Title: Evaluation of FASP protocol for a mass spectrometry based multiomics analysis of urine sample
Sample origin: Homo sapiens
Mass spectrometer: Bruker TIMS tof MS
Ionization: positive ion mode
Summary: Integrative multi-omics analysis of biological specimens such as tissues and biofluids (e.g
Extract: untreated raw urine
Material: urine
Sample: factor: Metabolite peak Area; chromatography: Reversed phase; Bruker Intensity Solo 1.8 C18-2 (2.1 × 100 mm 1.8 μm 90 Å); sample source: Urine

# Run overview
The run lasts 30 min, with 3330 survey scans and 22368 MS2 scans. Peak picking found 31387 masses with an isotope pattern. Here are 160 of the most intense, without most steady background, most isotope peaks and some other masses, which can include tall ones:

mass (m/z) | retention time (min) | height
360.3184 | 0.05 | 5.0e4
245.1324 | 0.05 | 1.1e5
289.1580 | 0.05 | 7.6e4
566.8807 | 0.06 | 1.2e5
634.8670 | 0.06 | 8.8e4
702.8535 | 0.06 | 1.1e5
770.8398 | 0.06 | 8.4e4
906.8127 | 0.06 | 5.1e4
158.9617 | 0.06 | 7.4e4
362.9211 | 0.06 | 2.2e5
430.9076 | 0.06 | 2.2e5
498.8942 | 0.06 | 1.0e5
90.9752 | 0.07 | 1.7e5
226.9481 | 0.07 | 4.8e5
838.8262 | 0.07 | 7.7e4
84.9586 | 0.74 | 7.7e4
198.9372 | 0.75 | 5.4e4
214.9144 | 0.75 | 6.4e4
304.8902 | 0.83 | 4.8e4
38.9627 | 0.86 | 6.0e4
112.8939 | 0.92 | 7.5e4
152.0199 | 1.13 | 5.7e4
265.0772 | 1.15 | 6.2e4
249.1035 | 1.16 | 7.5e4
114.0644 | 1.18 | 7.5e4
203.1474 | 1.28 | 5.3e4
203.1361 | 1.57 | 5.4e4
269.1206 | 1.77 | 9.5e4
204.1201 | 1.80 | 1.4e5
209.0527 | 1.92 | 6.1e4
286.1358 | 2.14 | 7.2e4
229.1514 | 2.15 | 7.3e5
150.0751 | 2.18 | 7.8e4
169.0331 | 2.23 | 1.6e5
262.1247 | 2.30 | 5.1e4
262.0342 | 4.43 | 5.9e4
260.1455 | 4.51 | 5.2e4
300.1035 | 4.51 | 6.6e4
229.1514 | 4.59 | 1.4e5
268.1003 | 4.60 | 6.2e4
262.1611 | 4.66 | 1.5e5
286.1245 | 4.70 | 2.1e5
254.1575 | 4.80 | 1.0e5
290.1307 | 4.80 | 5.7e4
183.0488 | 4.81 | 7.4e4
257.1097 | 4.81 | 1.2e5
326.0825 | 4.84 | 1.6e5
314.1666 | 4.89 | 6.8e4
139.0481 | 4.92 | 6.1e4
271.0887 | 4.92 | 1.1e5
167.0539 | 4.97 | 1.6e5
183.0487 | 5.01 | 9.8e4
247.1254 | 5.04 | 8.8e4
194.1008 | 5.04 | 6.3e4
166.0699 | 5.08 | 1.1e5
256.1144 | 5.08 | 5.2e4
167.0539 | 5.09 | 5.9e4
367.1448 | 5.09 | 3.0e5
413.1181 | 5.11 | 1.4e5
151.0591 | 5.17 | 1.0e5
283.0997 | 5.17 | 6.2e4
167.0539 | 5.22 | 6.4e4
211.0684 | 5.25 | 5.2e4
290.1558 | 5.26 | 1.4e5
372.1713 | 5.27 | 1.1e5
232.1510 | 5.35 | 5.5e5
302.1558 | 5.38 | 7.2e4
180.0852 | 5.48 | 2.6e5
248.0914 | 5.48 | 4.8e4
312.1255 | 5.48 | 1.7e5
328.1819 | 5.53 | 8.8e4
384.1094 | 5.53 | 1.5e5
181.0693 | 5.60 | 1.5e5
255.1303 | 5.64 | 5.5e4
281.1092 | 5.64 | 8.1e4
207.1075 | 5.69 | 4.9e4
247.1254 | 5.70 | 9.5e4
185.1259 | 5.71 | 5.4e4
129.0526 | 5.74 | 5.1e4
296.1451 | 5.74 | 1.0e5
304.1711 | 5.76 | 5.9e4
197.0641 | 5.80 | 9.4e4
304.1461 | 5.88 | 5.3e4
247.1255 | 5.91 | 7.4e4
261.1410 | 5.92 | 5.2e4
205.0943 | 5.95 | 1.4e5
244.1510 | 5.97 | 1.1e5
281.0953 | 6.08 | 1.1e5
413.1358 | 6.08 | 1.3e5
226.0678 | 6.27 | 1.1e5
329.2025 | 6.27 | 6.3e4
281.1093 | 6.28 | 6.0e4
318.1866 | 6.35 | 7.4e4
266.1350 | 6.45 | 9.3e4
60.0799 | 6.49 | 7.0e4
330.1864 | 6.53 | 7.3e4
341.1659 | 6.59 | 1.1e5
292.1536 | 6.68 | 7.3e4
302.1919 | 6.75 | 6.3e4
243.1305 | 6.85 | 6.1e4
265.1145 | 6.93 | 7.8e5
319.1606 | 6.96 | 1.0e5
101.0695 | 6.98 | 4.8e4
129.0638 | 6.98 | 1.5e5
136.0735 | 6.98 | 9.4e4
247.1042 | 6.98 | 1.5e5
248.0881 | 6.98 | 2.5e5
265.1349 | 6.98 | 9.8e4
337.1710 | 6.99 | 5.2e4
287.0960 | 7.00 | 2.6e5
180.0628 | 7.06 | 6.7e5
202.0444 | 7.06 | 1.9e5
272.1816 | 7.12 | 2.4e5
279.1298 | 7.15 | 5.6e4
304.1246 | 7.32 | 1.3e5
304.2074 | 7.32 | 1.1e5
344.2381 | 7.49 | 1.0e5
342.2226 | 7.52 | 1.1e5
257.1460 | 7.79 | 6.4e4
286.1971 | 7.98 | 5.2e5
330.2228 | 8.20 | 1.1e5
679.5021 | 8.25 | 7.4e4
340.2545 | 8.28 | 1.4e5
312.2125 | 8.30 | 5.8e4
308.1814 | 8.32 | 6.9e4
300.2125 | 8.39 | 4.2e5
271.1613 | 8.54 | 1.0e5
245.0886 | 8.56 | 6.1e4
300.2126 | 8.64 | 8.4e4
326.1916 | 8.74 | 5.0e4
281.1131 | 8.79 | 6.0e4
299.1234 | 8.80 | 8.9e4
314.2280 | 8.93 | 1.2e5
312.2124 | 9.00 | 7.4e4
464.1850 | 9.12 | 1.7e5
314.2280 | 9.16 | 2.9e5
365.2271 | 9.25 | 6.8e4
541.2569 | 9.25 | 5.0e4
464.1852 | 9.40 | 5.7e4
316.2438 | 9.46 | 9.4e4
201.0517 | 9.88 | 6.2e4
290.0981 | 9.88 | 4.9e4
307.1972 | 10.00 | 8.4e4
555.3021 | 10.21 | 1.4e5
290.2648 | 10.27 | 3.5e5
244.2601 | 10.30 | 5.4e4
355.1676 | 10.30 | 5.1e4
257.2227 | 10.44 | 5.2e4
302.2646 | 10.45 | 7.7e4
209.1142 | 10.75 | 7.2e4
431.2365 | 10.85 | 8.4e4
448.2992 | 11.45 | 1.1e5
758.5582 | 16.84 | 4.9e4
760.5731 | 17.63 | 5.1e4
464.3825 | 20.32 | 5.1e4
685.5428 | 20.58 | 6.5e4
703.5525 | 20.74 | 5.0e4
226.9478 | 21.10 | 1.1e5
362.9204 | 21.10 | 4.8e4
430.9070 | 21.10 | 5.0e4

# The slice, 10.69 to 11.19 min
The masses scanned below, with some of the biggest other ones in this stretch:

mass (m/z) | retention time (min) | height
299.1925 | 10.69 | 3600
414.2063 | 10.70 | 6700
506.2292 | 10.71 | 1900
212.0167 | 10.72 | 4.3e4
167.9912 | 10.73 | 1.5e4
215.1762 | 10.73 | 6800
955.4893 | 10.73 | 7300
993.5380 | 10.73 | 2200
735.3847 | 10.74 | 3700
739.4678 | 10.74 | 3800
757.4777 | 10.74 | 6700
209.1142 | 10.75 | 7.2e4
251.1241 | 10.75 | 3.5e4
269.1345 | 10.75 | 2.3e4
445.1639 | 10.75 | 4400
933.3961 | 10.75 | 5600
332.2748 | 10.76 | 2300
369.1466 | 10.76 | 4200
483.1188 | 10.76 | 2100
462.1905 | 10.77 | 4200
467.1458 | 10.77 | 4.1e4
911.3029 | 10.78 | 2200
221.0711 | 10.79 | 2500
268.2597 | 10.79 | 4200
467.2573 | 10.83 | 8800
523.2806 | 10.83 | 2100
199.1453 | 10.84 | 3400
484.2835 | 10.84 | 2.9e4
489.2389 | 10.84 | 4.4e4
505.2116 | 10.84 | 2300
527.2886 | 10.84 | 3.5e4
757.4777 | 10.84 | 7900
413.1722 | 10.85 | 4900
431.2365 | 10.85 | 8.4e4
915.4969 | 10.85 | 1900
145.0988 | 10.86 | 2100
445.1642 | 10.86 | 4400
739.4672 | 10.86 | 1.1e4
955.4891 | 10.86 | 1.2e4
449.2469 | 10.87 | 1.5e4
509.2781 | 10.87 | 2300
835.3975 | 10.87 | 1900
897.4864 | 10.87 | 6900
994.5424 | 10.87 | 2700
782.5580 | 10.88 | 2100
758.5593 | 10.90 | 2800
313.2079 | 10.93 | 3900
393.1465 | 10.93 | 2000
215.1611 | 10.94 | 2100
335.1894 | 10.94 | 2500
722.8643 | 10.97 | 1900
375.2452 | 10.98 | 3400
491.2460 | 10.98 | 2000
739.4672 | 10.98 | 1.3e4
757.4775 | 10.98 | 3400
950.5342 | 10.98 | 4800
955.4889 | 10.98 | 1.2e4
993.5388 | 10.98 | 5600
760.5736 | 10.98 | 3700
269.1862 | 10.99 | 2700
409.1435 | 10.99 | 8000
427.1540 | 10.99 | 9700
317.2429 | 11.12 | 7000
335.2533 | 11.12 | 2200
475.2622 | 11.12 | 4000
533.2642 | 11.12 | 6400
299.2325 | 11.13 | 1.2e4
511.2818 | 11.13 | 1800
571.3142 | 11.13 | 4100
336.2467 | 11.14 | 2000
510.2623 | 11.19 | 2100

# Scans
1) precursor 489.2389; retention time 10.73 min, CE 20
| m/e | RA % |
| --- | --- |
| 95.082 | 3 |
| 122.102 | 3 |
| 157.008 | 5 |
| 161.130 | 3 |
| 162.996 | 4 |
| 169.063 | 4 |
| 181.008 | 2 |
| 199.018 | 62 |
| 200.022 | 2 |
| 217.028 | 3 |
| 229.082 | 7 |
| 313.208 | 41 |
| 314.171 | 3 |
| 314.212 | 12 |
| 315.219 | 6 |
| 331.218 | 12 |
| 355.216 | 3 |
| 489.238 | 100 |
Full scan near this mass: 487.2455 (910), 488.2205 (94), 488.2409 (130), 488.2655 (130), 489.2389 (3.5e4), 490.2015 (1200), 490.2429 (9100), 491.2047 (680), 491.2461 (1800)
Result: Likely Androsterone glucuronide, CC12CCC3C(CCC4CC(OC5OC(C(=O)O)C(O)C(O)C5O)CCC43C)C1CCC2=O or a close isomer (C25H38O8, [M+Na]+). Class: Steroids and steroid derivatives.
Peak assignments: 315.219 = C17H31O5+ loss of C8H7NaO3 | 489.238 = precursor

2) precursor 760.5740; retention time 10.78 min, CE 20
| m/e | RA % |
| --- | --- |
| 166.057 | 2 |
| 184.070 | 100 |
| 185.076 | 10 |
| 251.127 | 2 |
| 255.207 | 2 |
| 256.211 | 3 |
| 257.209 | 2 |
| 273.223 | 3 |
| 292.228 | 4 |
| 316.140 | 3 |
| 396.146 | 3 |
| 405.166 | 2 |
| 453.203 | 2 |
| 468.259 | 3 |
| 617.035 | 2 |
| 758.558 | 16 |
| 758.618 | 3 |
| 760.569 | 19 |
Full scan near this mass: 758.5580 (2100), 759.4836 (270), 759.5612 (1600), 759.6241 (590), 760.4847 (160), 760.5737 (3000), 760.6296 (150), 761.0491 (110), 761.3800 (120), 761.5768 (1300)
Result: Likely the lipid PC 34:1 (C42H82NO8P, [M+H]+). A better scan would help confirm this.
Peak assignments: 184.070 = C5H15NO4P+ | 292.228 = C18H30NO2+

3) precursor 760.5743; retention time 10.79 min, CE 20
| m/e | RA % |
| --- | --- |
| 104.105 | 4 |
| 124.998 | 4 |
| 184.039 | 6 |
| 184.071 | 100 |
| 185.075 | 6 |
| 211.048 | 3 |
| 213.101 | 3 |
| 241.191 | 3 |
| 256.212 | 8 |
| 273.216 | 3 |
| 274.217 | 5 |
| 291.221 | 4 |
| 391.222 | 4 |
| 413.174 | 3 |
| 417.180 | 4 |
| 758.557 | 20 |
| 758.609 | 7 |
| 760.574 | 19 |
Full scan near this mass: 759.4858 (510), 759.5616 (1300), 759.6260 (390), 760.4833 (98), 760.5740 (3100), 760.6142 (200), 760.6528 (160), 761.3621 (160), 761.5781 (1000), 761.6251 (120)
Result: A weak lead: PC 34:1, C42H82NO8P, [M+H]+. A better scan would help confirm this.
Peak assignments: 104.105 = C5H14NO+ | 184.039 = C11H6NO2+ | 184.071 = C5H15NO4P+ | 274.217 = C18H28NO+ | 760.574 = precursor

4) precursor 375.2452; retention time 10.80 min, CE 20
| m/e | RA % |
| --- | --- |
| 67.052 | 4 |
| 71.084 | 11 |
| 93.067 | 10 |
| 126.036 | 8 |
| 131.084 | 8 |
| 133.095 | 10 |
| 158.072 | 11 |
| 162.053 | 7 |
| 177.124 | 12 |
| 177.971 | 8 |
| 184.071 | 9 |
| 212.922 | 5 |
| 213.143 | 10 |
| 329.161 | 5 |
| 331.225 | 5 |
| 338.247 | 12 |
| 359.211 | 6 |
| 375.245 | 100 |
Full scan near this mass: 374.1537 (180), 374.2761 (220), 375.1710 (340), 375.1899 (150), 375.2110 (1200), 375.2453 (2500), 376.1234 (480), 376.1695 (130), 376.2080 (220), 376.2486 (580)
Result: Fragments with one fitting formula: 133.095 C5H13N2O2+, 71.084 C5H11+.

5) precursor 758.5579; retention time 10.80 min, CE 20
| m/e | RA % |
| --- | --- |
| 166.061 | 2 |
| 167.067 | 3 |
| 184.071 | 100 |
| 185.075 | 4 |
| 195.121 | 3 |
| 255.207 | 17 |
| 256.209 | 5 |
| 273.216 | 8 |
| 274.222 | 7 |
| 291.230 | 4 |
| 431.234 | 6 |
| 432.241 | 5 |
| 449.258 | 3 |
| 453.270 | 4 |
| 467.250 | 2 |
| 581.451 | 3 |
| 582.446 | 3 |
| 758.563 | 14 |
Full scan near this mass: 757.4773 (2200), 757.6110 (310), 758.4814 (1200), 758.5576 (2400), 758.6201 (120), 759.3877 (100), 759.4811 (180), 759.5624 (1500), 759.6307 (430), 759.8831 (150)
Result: Likely the lipid PC 34:2 (C42H80NO8P, [M+H]+).
Peak assignments: 184.071 = C5H15NO4P+ | 255.207 = C19H27+ | 291.230 = C19H31O2+ | 758.563 = precursor

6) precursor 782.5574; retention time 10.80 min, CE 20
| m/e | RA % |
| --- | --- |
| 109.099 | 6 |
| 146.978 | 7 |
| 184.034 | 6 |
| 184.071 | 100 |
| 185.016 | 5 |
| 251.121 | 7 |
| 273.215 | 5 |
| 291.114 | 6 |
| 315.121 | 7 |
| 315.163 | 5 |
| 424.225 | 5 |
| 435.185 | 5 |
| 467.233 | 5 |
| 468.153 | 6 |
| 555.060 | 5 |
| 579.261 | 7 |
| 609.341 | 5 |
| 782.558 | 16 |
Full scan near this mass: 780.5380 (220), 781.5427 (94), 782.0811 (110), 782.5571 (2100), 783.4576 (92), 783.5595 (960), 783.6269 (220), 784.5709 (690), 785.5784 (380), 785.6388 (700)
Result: A weak lead: PC 36:4, C44H80NO8P, [M+H]+.
Peak assignments: 109.099 = C8H13+ | 184.034 = C4H11NO5P+ | 184.071 = C5H15NO4P+ | 782.558 = precursor

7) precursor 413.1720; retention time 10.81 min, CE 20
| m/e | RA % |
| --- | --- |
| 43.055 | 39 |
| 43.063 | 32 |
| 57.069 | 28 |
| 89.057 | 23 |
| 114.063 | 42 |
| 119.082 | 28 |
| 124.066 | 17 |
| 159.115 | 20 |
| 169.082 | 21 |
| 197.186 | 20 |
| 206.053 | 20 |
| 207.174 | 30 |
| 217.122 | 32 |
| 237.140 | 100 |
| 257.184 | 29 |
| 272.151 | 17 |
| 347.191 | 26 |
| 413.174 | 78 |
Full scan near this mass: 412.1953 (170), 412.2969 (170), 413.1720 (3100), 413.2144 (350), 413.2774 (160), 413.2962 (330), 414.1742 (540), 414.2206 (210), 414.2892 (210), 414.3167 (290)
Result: Neutral losses: C2H8NO4P to 272.151, C6H8O6 to 237.140. Fragments with one fitting formula: 57.069 C4H9+, 43.055 C3H7+.

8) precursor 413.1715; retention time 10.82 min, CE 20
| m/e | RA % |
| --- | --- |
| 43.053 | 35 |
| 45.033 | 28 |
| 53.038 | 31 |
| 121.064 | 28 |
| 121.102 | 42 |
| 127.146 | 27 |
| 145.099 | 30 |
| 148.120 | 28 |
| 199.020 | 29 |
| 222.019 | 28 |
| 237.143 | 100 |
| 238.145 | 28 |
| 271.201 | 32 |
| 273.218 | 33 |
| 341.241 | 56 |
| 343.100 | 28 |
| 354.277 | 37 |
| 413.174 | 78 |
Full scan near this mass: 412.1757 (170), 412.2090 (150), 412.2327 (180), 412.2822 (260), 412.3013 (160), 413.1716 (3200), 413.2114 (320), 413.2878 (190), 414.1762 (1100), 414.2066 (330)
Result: Neutral losses: C6H8O6 to 237.143. Fragments with one fitting formula: 127.146 C9H19+, 121.102 C9H13+, 45.033 C2H5O+, 43.053 C3H7+.

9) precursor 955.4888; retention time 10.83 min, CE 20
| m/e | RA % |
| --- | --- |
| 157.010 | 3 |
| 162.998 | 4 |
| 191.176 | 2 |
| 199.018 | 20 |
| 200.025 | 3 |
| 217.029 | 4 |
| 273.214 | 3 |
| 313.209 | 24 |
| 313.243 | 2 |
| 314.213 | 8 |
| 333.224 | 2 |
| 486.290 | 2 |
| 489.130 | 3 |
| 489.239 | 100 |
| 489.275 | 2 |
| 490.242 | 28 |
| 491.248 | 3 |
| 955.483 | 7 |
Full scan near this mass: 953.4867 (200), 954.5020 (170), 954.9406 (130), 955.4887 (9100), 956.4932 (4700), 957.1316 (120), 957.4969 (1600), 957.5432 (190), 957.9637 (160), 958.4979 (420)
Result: Elutes with scan 1, and the two masses fit one molecule, C25H38O8, as [M+Na]+ there and [2M+Na]+ here. The ion is then C50H76NaO16+.
Peak assignments: 162.998 = C6H4NaO4+ | 313.209 = C19H30NaO2+

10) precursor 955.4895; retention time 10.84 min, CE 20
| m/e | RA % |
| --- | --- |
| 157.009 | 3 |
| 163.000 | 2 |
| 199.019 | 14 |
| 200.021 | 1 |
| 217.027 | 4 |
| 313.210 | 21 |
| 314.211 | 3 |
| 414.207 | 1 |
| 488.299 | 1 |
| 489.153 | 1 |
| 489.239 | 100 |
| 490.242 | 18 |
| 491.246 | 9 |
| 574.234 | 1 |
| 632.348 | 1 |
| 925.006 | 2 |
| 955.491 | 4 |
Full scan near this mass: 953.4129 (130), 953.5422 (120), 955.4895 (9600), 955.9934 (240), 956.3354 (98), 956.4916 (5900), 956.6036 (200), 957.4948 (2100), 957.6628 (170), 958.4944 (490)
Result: Comes out with scan 1, and together they fit one molecule, C25H38O8, as [M+Na]+ there and [2M+Na]+ here. That would make the ion C50H76NaO16+.
Peak assignments: 199.019 = C6H8NaO6+ | 313.210 = C19H30NaO2+ | 955.491 = precursor

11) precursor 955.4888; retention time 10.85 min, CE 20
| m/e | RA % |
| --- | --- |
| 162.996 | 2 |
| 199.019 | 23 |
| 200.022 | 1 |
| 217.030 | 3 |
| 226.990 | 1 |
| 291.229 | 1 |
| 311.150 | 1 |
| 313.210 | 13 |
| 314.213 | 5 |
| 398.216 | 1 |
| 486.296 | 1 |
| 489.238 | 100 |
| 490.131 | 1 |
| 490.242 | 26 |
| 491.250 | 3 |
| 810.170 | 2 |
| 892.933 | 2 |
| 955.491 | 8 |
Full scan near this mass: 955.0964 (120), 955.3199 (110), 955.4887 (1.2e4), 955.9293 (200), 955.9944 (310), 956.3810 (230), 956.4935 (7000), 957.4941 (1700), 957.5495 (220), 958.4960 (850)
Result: Appears at about the same time as scan 1, and the two masses fit one molecule, C25H38O8, as [M+Na]+ there and [2M+Na]+ here. That would make the ion C50H76NaO16+.
Peak assignments: 313.210 = C19H30NaO2+ | 955.491 = precursor

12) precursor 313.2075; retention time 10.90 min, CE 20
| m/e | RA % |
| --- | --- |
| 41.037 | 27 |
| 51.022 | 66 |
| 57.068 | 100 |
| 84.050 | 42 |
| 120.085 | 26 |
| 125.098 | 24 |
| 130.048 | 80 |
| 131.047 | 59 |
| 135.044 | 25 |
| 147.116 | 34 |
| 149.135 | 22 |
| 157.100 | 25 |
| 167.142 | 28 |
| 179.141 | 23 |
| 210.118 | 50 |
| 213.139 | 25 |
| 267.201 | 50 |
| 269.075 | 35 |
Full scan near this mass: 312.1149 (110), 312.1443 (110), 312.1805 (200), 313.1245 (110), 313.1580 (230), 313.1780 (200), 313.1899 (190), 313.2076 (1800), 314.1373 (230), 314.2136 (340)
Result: The ion is C16H29N2O4+. Class: Carboxylic acids and derivatives. A better scan would help confirm this.
Peak assignments: 41.037 = C3H5+ | 51.022 = C4H3+ | 57.068 = C4H9+ | 130.048 = C5H8NO3+ loss of C11H21NO | 131.047 = C9H7O+ | 135.044 = C8H7O2+ | 147.116 = C11H15+ loss of C5H14N2O4 | 157.100 = C12H13+ | 167.142 = C11H19O+ loss of C5H10N2O3 | 179.141 = C12H19O+ loss of C4H10N2O3 | 213.139 = C14H17N2+

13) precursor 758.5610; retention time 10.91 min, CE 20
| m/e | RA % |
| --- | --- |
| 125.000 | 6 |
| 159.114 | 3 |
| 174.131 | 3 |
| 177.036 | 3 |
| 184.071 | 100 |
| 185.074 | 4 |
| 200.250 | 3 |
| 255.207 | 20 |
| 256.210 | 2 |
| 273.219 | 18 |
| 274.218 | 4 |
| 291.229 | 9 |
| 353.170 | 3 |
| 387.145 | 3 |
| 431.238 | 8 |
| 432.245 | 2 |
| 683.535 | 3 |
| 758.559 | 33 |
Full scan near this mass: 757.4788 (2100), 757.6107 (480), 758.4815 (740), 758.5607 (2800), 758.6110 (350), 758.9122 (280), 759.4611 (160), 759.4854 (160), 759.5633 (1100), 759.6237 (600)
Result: Lipid: PC 34:2 (C42H80NO8P, [M+H]+).
Peak assignments: 125.000 = C2H6O4P+ | 184.071 = C5H15NO4P+ | 255.207 = C19H27+ | 273.219 = C19H29O+ | 274.218 = C18H28NO+ | 291.229 = C19H31O2+ | 758.559 = precursor

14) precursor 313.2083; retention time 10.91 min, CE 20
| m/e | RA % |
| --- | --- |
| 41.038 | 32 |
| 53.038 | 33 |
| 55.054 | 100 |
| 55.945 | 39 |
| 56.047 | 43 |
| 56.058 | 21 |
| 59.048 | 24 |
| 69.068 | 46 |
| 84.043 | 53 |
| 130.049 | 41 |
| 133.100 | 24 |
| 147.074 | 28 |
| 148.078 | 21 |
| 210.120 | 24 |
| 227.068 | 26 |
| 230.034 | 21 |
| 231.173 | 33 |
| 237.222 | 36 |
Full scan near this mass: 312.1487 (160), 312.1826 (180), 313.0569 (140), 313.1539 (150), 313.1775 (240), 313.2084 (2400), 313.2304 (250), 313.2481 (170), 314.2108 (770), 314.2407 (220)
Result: The ion is C16H29N2O4+. Class: Carboxylic acids and derivatives. A better scan would help confirm this.
Peak assignments: 41.038 = C3H5+ | 53.038 = C4H5+ | 55.054 = C4H7+ | 59.048 = C3H7O+ | 69.068 = C5H9+ | 84.043 = C4H6NO+ | 130.049 = C5H8NO3+ loss of C11H21NO | 133.100 = C10H13+ loss of C6H16N2O4

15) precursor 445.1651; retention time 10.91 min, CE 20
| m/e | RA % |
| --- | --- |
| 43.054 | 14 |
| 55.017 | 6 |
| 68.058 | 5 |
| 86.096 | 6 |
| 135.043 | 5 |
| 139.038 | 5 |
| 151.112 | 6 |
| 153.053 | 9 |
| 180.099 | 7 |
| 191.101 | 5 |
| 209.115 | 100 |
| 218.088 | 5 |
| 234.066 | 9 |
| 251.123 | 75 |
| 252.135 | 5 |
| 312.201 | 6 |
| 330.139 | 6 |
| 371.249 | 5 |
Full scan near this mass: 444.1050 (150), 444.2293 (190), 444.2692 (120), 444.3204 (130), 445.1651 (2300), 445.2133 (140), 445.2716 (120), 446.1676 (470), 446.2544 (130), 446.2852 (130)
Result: Best ion formula, uncertain: C20H29O11+. Another ion of the same compound would help confirm this.
Peak assignments: 43.054 = C3H7+ | 55.017 = C3H3O+ | 135.043 = C8H7O2+ | 139.038 = C7H7O3+ | 151.112 = C10H15O+ | 153.053 = C8H9O3+ | 209.115 = C12H17O3+

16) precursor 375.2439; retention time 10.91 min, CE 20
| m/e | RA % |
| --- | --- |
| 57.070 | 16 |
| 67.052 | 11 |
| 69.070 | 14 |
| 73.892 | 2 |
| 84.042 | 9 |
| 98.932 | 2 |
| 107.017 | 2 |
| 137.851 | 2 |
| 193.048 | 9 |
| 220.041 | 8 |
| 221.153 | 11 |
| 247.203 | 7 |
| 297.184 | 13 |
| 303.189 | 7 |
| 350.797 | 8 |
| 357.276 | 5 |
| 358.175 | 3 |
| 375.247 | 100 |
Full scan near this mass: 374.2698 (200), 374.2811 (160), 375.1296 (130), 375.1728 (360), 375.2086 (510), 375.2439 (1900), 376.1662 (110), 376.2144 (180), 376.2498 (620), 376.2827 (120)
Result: Fragments with one fitting formula: 69.070 C5H9+, 57.070 C4H9+.

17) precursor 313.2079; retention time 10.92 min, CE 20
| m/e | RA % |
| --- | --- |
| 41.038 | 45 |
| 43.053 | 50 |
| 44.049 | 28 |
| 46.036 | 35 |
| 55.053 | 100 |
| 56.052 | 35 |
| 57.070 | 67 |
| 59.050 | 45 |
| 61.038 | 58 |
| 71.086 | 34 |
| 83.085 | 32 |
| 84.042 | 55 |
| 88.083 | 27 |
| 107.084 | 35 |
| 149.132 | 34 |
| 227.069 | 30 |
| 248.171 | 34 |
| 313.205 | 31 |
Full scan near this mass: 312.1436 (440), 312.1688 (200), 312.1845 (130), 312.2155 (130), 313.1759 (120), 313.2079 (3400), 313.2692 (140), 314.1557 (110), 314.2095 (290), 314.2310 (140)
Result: The ion is C16H29N2O4+. Class: Carboxylic acids and derivatives. A better scan would help confirm this.
Peak assignments: 41.038 = C3H5+ | 43.053 = C3H7+ | 44.049 = C2H6N+ | 55.053 = C4H7+ | 57.070 = C4H9+ | 59.050 = C3H7O+ | 71.086 = C5H11+ | 83.085 = C6H11+ | 84.042 = C4H6NO+ | 107.084 = C8H11+ | 149.132 = C11H17+ loss of C5H12N2O4

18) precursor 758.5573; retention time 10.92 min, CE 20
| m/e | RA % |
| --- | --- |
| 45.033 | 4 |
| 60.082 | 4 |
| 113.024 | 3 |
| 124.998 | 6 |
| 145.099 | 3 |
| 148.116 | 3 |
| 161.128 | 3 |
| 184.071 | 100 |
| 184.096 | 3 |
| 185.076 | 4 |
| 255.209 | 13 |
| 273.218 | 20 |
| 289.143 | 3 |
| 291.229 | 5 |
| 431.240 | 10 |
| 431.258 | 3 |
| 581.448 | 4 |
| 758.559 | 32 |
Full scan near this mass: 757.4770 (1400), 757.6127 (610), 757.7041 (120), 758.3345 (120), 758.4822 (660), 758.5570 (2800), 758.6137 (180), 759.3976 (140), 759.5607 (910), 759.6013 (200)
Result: Best ion formula, uncertain: C42H81NO8P+.
Peak assignments: 124.998 = C2H6O4P+ | 184.071 = C5H15NO4P+ | 255.209 = C19H27+ | 273.218 = C19H29O+ | 291.229 = C19H31O2+ | 581.448 = C31H66O7P+ loss of C11H15NO | 758.559 = precursor

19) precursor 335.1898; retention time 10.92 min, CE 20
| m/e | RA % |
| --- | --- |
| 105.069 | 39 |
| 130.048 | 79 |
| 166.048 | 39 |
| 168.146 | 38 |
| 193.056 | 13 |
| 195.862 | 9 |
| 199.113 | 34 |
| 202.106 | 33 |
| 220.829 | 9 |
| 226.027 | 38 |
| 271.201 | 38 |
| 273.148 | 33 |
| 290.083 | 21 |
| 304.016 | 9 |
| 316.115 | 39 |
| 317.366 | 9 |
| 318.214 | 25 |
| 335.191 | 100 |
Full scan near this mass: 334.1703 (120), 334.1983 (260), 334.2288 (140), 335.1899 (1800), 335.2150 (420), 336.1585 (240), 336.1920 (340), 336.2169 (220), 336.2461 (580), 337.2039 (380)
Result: The ion is C16H28N2NaO4+. Class: Carboxylic acids and derivatives. Another ion of the same compound would help confirm this.
Peak assignments: 193.056 = C7H10N2NaO3+ loss of C9H18O | 199.113 = C14H15O+ | 271.201 = C14H27N2O3+ loss of C2HNaO | 273.148 = C15H22NaO3+ loss of CH6N2O | 335.191 = precursor

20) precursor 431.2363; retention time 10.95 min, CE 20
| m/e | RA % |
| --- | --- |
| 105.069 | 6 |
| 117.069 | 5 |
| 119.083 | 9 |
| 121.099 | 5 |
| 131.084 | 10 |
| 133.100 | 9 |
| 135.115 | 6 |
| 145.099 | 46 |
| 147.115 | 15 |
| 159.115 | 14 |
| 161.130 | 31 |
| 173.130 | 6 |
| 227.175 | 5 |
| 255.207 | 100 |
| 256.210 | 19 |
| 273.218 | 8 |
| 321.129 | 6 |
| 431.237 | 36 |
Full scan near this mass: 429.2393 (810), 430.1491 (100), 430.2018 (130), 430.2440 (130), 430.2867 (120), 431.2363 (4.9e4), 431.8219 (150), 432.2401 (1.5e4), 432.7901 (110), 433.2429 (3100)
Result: The ion is C25H35O6+. Class: Steroids and steroid derivatives.
Peak assignments: 105.069 = C8H9+ | 117.069 = C9H9+ | 119.083 = C9H11+ | 121.099 = C9H13+ | 131.084 = C10H11+ | 133.100 = C10H13+ | 135.115 = C10H15+ | 145.099 = C11H13+ | 147.115 = C11H15+ | 159.115 = C12H15+ | 161.130 = C12H17+ | 173.130 = C13H17+ | 255.207 = C19H27+ loss of C6H8O6 | 273.218 = C19H29O+ loss of C6H6O5 | 321.129 = C17H21O6+ loss of C8H14 | 431.237 = precursor

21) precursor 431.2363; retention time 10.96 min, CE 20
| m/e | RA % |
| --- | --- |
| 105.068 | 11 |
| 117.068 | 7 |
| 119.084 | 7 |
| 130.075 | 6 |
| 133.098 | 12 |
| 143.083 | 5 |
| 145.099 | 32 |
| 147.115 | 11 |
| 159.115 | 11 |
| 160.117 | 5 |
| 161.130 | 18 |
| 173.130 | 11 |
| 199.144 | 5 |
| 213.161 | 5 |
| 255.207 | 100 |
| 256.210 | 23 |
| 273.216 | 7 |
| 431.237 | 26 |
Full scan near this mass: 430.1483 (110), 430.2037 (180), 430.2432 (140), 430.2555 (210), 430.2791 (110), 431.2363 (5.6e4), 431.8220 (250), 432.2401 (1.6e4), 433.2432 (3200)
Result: The ion is C25H35O6+. Class: Steroids and steroid derivatives.
Peak assignments: 105.068 = C8H9+ | 117.068 = C9H9+ | 119.084 = C9H11+ | 143.083 = C11H11+ | 145.099 = C11H13+ | 147.115 = C11H15+ | 159.115 = C12H15+ | 173.130 = C13H17+ | 213.161 = C16H21+ | 255.207 = C19H27+ loss of C6H8O6 | 431.237 = precursor

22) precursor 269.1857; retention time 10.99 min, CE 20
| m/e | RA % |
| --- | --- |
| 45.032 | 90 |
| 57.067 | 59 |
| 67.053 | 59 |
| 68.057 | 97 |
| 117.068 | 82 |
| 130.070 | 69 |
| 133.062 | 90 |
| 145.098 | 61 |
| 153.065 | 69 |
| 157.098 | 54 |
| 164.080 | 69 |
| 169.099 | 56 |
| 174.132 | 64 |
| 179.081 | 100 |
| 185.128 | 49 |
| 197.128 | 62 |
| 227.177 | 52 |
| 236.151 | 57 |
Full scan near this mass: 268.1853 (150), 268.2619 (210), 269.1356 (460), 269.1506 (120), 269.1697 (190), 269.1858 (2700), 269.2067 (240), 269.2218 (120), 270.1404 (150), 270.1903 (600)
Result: Best ion formula, uncertain: C19H25O+. A better scan would help confirm this. Some main peaks are unassigned, so the spectrum may be mixed.

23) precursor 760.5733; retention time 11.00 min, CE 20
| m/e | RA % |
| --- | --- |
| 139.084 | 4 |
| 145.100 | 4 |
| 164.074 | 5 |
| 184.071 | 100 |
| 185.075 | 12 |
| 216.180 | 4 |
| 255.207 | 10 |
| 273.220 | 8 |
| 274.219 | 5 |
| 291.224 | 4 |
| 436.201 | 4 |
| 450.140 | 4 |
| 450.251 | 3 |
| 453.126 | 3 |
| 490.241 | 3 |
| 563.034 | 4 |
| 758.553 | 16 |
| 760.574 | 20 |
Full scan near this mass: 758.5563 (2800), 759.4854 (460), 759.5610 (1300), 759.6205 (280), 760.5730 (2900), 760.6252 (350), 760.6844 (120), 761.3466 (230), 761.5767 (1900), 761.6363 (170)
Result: A weak lead: PC 34:1, C42H82NO8P, [M+H]+. A better scan would help confirm this.
Peak assignments: 184.071 = C5H15NO4P+ | 255.207 = C19H27+ | 273.220 = C19H29O+ | 760.574 = precursor

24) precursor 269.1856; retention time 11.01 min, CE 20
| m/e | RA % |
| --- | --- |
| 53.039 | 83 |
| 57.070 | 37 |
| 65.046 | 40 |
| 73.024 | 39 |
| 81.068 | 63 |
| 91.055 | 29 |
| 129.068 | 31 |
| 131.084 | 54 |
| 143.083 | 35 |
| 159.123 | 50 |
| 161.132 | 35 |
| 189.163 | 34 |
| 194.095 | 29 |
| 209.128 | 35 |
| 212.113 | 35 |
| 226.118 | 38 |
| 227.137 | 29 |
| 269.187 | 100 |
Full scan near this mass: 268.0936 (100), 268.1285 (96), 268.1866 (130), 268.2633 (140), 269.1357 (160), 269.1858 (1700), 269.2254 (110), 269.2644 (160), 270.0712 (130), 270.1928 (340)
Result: Best ion formula, uncertain: C19H25O+. A better scan would help confirm this.
Peak assignments: 53.039 = C4H5+ | 57.070 = C4H9+ | 81.068 = C6H9+ loss of C13H16O | 91.055 = C7H7+ loss of C12H18O | 129.068 = C10H9+ loss of C9H16O | 131.084 = C10H11+ loss of C9H14O | 143.083 = C11H11+ loss of C8H14O | 161.132 = C12H17+ loss of C7H8O | 189.163 = C14H21+ loss of C5H4O | 269.187 = precursor

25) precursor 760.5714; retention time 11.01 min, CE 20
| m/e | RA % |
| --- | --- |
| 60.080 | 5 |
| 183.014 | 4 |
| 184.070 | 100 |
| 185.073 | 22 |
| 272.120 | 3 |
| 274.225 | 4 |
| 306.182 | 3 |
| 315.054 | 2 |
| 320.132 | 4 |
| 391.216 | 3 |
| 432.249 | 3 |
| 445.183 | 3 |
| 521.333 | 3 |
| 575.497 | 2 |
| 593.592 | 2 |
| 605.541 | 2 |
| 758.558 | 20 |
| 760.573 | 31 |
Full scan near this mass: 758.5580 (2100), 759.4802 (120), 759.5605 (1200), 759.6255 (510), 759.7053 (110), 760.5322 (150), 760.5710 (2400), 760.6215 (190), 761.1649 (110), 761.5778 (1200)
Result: A weak lead: PC 34:1, C42H82NO8P, [M+H]+. A better scan would help confirm this.
Peak assignments: 60.080 = C3H10N+ | 184.070 = C5H15NO4P+ | 760.573 = precursor

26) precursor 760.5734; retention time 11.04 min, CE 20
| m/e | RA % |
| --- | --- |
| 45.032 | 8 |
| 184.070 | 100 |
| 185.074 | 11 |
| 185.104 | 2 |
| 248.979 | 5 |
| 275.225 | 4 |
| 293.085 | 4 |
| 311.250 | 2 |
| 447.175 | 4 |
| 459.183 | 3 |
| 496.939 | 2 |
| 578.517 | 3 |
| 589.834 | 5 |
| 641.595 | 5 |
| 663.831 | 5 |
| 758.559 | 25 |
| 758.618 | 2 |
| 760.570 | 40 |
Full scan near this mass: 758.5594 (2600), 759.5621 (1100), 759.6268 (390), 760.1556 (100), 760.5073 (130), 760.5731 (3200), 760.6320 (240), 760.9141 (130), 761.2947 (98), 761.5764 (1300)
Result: Likely formula C42H82NO8P ([M+H]+, ion C42H83NO8P+). Class: Glycerophospholipids. A better scan would help confirm this.
Peak assignments: 45.032 = C2H5O+ | 184.070 = C5H15NO4P+ | 641.595 = C40H82O3P+ loss of C2HNO5

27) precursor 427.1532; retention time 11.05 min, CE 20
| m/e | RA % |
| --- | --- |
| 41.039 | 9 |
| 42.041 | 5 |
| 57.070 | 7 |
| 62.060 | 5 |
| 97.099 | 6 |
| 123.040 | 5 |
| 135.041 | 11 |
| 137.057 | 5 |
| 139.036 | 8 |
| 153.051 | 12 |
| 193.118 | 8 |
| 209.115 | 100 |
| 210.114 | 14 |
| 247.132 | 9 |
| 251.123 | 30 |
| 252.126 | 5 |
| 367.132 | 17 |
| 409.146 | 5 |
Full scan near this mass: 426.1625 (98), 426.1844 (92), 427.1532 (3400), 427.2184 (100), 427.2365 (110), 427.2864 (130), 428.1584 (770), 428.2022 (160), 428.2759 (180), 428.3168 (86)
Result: Best ion formula, uncertain: C20H27O10+. A better scan would help confirm this.
Peak assignments: 41.039 = C3H5+ | 57.070 = C4H9+ | 97.099 = C7H13+ | 209.115 = C12H17O3+ | 247.132 = C15H19O3+ loss of C5H8O7 | 409.146 = C20H25O9+ loss of H2O

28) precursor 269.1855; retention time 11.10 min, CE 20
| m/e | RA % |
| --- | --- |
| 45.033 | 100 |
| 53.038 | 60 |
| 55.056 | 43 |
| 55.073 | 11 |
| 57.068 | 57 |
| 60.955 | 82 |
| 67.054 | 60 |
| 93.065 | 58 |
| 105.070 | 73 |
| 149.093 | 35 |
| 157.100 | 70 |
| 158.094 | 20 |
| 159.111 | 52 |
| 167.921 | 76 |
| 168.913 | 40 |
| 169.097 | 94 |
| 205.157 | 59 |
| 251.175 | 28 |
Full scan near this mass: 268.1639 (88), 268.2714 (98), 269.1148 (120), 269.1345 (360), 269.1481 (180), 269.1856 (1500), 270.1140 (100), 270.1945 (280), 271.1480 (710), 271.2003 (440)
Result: Best ion formula, uncertain: C19H25O+. A better scan would help confirm this.
Peak assignments: 45.033 = C2H5O+ | 53.038 = C4H5+ | 55.056 = C4H7+ | 57.068 = C4H9+ | 67.054 = C5H7+ | 105.070 = C8H9+ loss of C11H16O | 149.093 = C10H13O+ loss of C9H12 | 157.100 = C12H13+ loss of C7H12O | 205.157 = C14H21O+ loss of C5H4 | 251.175 = C19H23+ loss of H2O

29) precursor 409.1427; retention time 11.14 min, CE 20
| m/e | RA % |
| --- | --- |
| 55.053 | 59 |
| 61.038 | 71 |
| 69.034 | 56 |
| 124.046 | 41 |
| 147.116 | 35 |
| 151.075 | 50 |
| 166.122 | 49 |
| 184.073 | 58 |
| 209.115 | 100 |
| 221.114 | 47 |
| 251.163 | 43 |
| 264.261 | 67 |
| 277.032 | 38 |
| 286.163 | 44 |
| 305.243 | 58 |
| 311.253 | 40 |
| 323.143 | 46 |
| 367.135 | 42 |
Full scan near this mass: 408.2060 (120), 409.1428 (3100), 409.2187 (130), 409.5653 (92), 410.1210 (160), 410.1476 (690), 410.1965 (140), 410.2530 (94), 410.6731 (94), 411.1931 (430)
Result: Neutral losses: C2H2O to 367.135, C3H2O3 to 323.143. Fragments with one fitting formula: 55.053 C4H7+.

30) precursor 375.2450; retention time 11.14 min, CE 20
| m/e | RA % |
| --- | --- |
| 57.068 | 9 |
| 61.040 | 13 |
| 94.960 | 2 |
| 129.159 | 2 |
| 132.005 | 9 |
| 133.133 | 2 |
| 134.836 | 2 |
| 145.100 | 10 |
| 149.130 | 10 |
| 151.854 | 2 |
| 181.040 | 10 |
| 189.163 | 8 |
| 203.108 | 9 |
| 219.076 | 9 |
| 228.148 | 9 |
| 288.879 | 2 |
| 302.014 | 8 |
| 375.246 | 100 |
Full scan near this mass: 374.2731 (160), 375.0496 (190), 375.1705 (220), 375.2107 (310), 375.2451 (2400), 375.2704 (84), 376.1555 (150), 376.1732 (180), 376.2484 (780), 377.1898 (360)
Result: Fragments with one fitting formula: 133.133 C6H17N2O+, 57.068 C4H9+.

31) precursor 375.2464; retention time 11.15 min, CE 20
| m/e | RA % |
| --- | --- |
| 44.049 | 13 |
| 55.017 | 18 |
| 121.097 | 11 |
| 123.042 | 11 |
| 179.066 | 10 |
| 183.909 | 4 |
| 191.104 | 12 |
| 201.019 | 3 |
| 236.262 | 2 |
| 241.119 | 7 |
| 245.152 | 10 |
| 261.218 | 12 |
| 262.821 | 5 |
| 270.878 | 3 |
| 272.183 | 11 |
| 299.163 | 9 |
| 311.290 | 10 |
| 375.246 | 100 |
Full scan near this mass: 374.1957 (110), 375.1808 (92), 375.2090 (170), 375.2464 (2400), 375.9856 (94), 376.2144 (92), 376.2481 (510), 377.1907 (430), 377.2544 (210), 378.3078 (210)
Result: Fragments with one fitting formula: 55.017 C3H3O+, 44.049 C2H6N+. Tentative formulas, best first: C18H35N2O6+ 0.41.

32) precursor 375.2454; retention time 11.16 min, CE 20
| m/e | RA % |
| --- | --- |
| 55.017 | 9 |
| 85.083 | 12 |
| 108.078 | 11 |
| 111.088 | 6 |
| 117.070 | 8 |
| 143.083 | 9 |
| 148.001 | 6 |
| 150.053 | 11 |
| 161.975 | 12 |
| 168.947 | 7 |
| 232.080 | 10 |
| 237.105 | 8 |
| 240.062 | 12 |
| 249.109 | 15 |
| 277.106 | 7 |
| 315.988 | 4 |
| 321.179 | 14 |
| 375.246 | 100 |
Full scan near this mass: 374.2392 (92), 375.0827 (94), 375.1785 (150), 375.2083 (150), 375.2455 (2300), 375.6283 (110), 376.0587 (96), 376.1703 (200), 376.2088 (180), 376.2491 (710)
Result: Fragments with one fitting formula: 55.017 C3H3O+.

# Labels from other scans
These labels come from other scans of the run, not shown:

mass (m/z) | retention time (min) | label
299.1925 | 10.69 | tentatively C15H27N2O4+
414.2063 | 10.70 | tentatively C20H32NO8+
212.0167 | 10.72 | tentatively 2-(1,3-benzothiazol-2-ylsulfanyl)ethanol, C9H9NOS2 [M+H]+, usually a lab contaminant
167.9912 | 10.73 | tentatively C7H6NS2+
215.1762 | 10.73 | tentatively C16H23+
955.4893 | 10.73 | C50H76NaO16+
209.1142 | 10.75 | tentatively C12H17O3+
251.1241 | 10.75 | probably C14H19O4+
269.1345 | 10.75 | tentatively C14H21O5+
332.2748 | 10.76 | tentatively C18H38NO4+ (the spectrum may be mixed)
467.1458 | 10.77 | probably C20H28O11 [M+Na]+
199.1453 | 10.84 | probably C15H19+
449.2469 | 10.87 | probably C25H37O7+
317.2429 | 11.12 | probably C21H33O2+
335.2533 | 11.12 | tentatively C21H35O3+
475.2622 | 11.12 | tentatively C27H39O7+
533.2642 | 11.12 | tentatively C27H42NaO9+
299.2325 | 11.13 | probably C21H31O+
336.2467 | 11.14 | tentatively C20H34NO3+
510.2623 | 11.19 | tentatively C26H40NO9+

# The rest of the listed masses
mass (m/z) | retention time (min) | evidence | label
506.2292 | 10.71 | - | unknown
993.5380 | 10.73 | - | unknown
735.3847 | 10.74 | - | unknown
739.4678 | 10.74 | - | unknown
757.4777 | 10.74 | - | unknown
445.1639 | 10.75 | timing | probably [M+H]+ of the molecule that gives 467.1458 (C20H28O11)
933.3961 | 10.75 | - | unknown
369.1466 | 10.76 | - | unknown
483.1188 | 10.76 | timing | probably [M+K]+ of the molecule that gives 467.1458 (C20H28O11)
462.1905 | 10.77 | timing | probably [M+NH4]+ of the molecule that gives 467.1458 (C20H28O11)
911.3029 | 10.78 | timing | probably [2M+Na]+ of the molecule that gives 467.1458 (C20H28O11)
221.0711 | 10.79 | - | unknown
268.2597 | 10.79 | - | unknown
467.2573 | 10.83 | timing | probably [M+H]+ of the molecule that gives 489.2389 (likely Androsterone glucuronide or an isomer)
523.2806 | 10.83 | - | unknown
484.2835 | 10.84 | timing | probably [M+NH4]+ of the molecule that gives 489.2389 (likely Androsterone glucuronide or an isomer)
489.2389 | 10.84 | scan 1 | likely Androsterone glucuronide or an isomer, C25H38O8 [M+Na]+
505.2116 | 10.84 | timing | probably [M+K]+ of the molecule that gives 489.2389 (likely Androsterone glucuronide or an isomer)
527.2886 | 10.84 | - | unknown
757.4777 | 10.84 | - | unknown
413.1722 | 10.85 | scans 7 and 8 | unknown
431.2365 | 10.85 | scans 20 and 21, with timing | probably [M+H-H2O]+ of the molecule that gives 449.2469 (C25H36O7)
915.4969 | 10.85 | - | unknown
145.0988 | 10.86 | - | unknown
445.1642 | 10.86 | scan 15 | tentatively C20H29O11+
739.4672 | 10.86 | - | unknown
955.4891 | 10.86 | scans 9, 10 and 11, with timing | probably [2M+Na]+ of the molecule that gives 489.2389 (likely Androsterone glucuronide or an isomer)
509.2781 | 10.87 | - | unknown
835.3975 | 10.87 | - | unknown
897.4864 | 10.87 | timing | probably [2M+H]+ of the molecule that gives 449.2469 (C25H36O7)
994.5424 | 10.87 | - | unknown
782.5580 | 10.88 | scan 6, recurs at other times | tentatively PC 36:4, C44H80NO8P [M+H]+ (perhaps background, or a peak's tail)
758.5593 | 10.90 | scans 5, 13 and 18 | likely PC 34:2, C42H80NO8P [M+H]+
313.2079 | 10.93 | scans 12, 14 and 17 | probably C16H29N2O4+
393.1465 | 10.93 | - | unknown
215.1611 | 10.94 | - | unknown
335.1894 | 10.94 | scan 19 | probably C16H28N2NaO4+
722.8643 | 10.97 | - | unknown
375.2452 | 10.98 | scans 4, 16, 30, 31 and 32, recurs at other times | unknown (perhaps background, or a peak's tail)
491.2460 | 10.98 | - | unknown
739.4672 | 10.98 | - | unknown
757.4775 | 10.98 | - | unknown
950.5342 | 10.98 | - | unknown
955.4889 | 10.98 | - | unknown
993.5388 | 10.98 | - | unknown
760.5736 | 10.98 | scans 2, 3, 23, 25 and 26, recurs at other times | likely PC 34:1, C42H82NO8P [M+H]+ (perhaps background, or a peak's tail)
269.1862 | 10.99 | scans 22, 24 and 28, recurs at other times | tentatively C19H25O+ (the spectrum may be mixed) (perhaps background, or a peak's tail)
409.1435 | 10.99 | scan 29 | unknown
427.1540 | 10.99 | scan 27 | tentatively C20H27O10+
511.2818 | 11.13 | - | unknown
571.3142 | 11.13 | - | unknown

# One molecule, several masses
- At 10.77 min, 5 masses probably come from one molecule, C20H28O11: 467.1458 [M+Na]+, 445.1639 [M+H]+, 462.1905 [M+NH4]+, 483.1188 [M+K]+ and 911.3029 [2M+Na]+.
- At 10.84 min, 5 masses probably come from one molecule, likely Androsterone glucuronide or an isomer (C25H38O8): 489.2389 [M+Na]+, 467.2573 [M+H]+, 484.2835 [M+NH4]+, 505.2116 [M+K]+ and 955.4891 [2M+Na]+.
- At 10.87 min, 3 masses probably come from one molecule, C25H36O7: 449.2469 [M+H]+, 431.2365 [M+H-H2O]+ and 897.4864 [2M+H]+.